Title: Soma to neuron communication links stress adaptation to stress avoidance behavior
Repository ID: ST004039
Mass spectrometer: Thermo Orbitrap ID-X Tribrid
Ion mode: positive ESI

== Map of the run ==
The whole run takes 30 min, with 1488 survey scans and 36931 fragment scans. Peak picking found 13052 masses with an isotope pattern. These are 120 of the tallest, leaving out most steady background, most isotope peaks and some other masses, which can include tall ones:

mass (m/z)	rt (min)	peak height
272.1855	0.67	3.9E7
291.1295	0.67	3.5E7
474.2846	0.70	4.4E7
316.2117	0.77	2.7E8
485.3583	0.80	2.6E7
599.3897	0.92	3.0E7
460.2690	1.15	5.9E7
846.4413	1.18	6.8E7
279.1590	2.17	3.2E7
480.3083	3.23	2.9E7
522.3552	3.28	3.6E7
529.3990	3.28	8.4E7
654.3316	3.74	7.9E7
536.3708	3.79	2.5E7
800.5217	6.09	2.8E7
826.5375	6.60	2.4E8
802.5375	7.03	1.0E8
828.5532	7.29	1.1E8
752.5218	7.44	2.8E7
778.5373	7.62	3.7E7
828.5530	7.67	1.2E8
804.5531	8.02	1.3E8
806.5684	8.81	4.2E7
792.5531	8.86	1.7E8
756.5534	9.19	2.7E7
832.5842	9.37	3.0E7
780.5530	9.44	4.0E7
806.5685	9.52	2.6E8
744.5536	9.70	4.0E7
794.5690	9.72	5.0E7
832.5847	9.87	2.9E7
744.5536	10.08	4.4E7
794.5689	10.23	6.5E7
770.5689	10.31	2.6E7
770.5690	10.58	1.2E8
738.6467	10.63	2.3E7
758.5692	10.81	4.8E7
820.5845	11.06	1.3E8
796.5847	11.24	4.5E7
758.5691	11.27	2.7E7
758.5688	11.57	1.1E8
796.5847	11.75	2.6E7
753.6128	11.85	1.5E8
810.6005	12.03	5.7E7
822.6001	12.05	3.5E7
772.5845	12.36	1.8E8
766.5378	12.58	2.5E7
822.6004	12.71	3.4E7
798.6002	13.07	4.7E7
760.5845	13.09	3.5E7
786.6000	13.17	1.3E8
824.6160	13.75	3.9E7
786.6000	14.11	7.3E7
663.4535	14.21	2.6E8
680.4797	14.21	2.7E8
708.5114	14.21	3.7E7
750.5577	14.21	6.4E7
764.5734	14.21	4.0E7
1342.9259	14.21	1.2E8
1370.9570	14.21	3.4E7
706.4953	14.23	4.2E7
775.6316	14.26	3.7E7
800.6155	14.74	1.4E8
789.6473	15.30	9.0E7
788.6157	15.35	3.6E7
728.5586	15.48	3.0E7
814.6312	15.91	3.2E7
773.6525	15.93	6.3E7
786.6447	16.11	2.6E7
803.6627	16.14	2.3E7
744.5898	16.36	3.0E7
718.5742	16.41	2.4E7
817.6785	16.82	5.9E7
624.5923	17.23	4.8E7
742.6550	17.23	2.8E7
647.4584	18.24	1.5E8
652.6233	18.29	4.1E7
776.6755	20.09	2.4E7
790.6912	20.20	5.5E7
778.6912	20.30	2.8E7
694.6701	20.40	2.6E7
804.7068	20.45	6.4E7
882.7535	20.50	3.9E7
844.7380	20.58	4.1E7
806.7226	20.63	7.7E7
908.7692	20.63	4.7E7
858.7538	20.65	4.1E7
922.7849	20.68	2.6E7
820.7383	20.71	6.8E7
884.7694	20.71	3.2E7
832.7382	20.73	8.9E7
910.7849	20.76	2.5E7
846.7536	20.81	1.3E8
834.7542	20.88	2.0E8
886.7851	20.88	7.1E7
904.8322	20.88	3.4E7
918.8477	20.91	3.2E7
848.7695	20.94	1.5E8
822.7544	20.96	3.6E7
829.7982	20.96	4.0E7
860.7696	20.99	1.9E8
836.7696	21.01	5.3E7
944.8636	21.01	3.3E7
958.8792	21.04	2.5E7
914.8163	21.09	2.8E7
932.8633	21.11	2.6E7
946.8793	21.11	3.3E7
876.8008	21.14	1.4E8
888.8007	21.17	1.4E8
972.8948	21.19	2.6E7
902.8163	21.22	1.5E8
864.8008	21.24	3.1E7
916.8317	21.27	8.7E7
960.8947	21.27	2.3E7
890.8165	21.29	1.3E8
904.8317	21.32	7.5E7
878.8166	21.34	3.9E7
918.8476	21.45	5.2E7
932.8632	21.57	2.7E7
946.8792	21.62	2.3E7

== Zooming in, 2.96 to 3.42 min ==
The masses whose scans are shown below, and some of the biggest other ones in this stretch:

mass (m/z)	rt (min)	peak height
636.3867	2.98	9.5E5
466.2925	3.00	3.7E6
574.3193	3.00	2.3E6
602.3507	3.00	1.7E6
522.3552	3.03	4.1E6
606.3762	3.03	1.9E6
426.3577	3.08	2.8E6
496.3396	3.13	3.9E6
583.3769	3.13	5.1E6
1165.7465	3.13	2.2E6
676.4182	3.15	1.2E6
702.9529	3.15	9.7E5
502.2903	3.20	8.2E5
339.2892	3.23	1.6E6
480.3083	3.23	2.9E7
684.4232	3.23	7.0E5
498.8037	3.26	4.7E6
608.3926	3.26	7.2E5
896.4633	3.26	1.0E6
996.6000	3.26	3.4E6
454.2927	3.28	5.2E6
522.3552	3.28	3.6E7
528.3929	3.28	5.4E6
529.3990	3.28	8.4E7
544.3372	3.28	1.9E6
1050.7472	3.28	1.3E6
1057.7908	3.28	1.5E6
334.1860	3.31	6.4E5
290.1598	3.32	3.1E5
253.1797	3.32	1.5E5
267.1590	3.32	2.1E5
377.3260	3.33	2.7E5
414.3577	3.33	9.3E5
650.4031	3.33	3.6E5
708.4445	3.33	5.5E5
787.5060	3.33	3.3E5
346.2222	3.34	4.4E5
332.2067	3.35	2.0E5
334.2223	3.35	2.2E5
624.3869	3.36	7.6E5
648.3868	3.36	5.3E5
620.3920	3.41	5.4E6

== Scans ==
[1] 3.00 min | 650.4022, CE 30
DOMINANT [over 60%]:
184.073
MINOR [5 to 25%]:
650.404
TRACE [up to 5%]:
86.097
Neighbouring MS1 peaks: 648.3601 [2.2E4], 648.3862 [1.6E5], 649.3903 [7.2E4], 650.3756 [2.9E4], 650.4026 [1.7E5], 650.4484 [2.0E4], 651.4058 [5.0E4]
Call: Probably PC 24:2;O2, C32H61NO10P, as [M]+.
Peak assignments: m/z 184.073 C5H15NO4P+; m/z 650.404 C32H61NO10P+ (precursor)

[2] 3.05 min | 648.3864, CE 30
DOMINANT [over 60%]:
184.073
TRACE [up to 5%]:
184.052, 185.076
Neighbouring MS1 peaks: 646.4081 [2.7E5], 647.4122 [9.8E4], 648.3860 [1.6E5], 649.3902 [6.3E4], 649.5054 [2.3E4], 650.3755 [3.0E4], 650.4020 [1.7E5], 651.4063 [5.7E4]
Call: A weak lead: PC 24:3;O2, C32H58NO10P, [M+H]+.
Peak assignments: m/z 184.073 C5H15NO4P+

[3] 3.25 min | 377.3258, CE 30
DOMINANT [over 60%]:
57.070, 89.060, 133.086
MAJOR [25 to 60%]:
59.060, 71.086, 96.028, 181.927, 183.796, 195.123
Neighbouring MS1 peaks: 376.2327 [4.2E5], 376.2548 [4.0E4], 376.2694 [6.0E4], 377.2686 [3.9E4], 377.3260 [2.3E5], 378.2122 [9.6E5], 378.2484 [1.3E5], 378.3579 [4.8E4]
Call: [M+H]+ of C21H44O5; a weak lead is 2-[2-[2-(2-tridecoxyethoxy)ethoxy]ethoxy]ethanol, CCCCCCCCCCCCCOCCOCCOCCOCCO or something close to it. Likely class: Organooxygen compounds.
Peak assignments: m/z 57.070 C4H9+; m/z 71.086 C5H11+; m/z 195.123 C8H19O5+ (C13H26 lost)

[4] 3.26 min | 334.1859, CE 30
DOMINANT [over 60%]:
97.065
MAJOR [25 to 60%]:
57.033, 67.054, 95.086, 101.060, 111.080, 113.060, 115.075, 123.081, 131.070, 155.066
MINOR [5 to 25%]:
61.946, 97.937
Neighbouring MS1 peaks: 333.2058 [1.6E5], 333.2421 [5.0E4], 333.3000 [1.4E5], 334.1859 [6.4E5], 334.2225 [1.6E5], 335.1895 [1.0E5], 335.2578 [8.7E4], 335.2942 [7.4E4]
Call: The ion is C15H28NO7+.
Peak assignments: m/z 57.033 C3H5O+; m/z 67.054 C5H7+; m/z 95.086 C7H11+; m/z 97.065 C6H9O+; m/z 101.060 C5H9O2+; m/z 111.080 C7H11O+; m/z 113.060 C6H9O2+; m/z 115.075 C6H11O2+; m/z 123.081 C8H11O+; m/z 131.070 C6H11O3+

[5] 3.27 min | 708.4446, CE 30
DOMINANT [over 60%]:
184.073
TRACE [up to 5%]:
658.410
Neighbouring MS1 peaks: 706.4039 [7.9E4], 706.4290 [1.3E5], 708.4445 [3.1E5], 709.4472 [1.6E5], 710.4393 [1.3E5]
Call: Best ion formula, uncertain: C35H67NO11P+.
Peak assignments: m/z 184.073 C5H15NO4P+

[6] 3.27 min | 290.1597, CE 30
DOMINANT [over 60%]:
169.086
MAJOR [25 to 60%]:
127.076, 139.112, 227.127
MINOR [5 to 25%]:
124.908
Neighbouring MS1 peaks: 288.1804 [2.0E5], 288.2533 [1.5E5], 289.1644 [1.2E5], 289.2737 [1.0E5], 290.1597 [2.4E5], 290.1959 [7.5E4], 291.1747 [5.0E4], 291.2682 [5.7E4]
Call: The ion is C13H24NO6+.
Peak assignments: m/z 127.076 C7H11O2+ (C6H13NO4 lost); m/z 139.112 C9H15O+ (C4H9NO5 lost); m/z 169.086 C9H13O3+ (C4H11NO3 lost); m/z 227.127 C12H19O4+ (CH5NO2 lost)

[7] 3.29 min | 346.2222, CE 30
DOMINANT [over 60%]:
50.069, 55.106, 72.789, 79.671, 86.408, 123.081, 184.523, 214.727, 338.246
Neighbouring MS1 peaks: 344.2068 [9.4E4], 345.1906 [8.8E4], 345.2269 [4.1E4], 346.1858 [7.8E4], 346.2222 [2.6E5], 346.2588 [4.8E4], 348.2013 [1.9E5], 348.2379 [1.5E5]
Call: The ion is C17H32NO6+. A better scan would help confirm this. Some main peaks are unassigned, so the spectrum may be mixed.

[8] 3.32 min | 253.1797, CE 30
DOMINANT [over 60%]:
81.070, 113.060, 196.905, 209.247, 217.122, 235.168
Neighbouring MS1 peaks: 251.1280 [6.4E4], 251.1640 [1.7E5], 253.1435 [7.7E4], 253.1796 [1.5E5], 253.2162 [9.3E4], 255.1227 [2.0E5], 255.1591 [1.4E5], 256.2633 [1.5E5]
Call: The ion is C15H25O3+.
Chance of each structure for C15H24O3 [M+H]+: 0.22 Apotrichodiol, CC1=CC2OC3(CO)CC(O)CC3(C)C2(C)CC1; 0.12 2-Deoxy-11-epi-3a-hydroxysambucoin, CC1=CC2OCC3(O)CC(O)CC3(C)C2(C)CC1; 0.66 not listed
Peak assignments: m/z 81.070 C6H9+ (C9H16O3 lost); m/z 113.060 C6H9O2+ (C9H16O lost); m/z 235.168 C15H23O2+ (H2O lost)

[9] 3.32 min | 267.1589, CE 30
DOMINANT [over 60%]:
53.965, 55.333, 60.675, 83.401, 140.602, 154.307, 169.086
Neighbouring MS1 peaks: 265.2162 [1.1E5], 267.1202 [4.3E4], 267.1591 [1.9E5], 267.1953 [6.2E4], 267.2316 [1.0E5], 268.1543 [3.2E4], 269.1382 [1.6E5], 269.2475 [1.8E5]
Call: The ion is C15H23O4+. A better scan would help confirm this. Some main peaks are unassigned, so the spectrum may be mixed. The spectrum may be mixed.

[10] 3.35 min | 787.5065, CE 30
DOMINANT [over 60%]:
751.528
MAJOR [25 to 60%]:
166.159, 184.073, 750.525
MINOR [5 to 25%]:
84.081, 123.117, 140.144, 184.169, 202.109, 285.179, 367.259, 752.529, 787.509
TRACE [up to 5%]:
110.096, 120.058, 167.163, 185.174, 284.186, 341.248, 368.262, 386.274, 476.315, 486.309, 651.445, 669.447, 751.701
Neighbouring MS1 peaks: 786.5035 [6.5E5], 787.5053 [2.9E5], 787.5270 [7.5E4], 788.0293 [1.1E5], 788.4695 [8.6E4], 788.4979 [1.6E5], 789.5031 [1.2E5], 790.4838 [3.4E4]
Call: Losses from the precursor: HCl to 751.528. Low-mass fragments fit 166.159 C11H20N+, 123.117 C9H15+, 84.081 C5H10N+. Often a marker: 84.081 (lysine or pipecolate immonium); isomers are possible.

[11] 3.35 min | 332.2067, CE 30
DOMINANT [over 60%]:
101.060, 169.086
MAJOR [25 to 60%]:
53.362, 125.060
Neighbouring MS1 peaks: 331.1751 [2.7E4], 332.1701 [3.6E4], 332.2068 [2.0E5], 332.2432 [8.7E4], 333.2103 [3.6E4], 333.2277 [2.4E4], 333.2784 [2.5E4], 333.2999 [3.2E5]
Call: The ion is C16H30NO6+.
Peak assignments: m/z 101.060 C5H9O2+; m/z 125.060 C7H9O2+; m/z 169.086 C9H13O3+ (C7H17NO3 lost)

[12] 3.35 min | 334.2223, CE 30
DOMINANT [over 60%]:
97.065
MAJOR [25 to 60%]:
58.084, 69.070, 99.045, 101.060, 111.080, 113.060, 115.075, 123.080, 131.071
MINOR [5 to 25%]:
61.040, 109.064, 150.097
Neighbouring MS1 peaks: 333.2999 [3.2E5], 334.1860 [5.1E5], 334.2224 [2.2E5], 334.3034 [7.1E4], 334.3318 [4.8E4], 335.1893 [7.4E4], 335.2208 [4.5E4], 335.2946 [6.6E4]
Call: Likely formula C16H28O6 ([M+NH4]+, ion C16H32NO6+). The spectrum may be mixed.
Peak assignments: m/z 69.070 C5H9+; m/z 97.065 C6H9O+; m/z 99.045 C5H7O2+; m/z 101.060 C5H9O2+; m/z 109.064 C7H9O+; m/z 111.080 C7H11O+; m/z 113.060 C6H9O2+; m/z 115.075 C6H11O2+; m/z 123.080 C8H11O+; m/z 131.071 C6H11O3+

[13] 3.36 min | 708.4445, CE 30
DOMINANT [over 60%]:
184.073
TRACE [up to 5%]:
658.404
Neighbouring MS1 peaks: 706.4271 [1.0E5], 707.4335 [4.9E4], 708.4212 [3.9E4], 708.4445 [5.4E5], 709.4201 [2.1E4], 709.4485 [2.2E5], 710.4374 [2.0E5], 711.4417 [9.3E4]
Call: Best ion formula, uncertain: C35H67NO11P+.
Peak assignments: m/z 184.073 C5H15NO4P+

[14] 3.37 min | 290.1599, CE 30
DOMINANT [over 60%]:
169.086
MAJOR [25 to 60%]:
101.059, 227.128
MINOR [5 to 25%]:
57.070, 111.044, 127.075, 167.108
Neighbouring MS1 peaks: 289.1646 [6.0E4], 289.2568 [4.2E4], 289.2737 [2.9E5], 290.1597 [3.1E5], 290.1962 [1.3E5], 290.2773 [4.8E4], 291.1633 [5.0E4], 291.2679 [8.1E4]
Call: Likely formula C13H20O6 ([M+NH4]+, ion C13H24NO6+).
Chance of each structure for C13H20O6 [M+NH4]+: 0.05 6,8-dioxotridecanedioic acid, O=C(O)CCCCC(=O)CC(=O)CCCCC(=O)O; 0.03 CCC1CC(=O)OC(C)CC(=O)OC(C)CC(=O)O1; 0.03 CC(C)(CC(=O)CC(=O)CC(C)(C)C(=O)O)C(=O)O (in silico); 0.89 not listed
Peak assignments: m/z 57.070 C4H9+; m/z 101.059 C5H9O2+ (C8H15NO4 lost); m/z 111.044 C6H7O2+ (C7H17NO4 lost); m/z 127.075 C7H11O2+ (C6H13NO4 lost); m/z 169.086 C9H13O3+ (C4H11NO3 lost)

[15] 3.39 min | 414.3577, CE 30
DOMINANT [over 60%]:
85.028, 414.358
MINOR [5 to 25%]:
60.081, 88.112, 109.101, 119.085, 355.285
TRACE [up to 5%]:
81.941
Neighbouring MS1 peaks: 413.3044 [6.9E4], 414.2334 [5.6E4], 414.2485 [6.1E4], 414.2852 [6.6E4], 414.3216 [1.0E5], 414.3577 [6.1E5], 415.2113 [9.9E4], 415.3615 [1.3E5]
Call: acylcarnitine; CAR 17:0; C24H47NO4; [M+H]+. Branching and the place of the chain on the backbone are not determined.
Peak assignments: m/z 60.081 C3H10N+; m/z 85.028 C4H5O2+; m/z 88.112 C5H14N+; m/z 109.101 C8H13+; m/z 119.085 C9H11+; m/z 414.358 C24H48NO4+ (precursor)

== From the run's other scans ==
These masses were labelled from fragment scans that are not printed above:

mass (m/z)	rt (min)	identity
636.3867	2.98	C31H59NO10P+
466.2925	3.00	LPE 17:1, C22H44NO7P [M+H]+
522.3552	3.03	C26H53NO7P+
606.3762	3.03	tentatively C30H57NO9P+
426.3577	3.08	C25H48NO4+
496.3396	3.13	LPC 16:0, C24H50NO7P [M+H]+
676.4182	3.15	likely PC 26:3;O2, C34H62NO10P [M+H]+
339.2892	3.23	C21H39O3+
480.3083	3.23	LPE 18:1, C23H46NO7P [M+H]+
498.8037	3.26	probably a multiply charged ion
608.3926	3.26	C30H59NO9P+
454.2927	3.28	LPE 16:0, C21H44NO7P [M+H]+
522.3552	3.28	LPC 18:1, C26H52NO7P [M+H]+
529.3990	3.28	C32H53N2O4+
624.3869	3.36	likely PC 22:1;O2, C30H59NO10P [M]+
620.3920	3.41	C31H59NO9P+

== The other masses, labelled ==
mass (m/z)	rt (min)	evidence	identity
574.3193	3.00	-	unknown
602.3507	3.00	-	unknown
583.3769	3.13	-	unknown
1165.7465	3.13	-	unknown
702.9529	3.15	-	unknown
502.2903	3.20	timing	probably [M+Na]+ of the molecule that gives 480.3083 (LPE 18:1)
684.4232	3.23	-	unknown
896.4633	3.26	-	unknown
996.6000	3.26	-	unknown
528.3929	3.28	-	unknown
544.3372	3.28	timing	probably [M+Na]+ of the molecule that gives 522.3552 (LPC 18:1)
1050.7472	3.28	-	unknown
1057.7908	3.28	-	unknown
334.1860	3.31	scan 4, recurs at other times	C15H28NO7+ (perhaps background, or a peak's tail)
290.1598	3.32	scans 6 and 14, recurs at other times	probably C13H20O6 [M+NH4]+ (perhaps background, or a peak's tail)
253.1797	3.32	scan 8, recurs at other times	C15H25O3+ (perhaps background, or a peak's tail)
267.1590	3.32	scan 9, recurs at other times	probably C15H23O4+ (the spectrum may be mixed) (perhaps background, or a peak's tail)
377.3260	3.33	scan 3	tentatively 2-[2-[2-(2-tridecoxyethoxy)ethoxy]ethoxy]ethanol or an isomer, C21H44O5 [M+H]+, usually a lab contaminant
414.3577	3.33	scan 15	CAR 17:0, C24H47NO4 [M+H]+
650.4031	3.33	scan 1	likely PC 24:2;O2, C32H61NO10P [M]+
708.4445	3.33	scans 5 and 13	tentatively C35H67NO11P+
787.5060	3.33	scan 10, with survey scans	probably an isotope peak of 786.5036
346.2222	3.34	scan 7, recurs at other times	probably C17H32NO6+ (the spectrum may be mixed) (perhaps background, or a peak's tail)
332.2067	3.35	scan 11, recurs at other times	C16H30NO6+ (perhaps background, or a peak's tail)
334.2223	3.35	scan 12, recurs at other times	probably C16H28O6 [M+NH4]+ (the spectrum may be mixed) (perhaps background, or a peak's tail)
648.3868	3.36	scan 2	tentatively PC 24:3;O2, C32H58NO10P [M+H]+

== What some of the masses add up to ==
- At 3.23 min, 2 masses probably come from one molecule, LPE 18:1 (C23H46NO7P): 480.3083 [M+H]+ and 502.2903 [M+Na]+.
- At 3.28 min, 2 masses probably come from one molecule, LPC 18:1 (C26H52NO7P): 522.3552 [M+H]+ and 544.3372 [M+Na]+.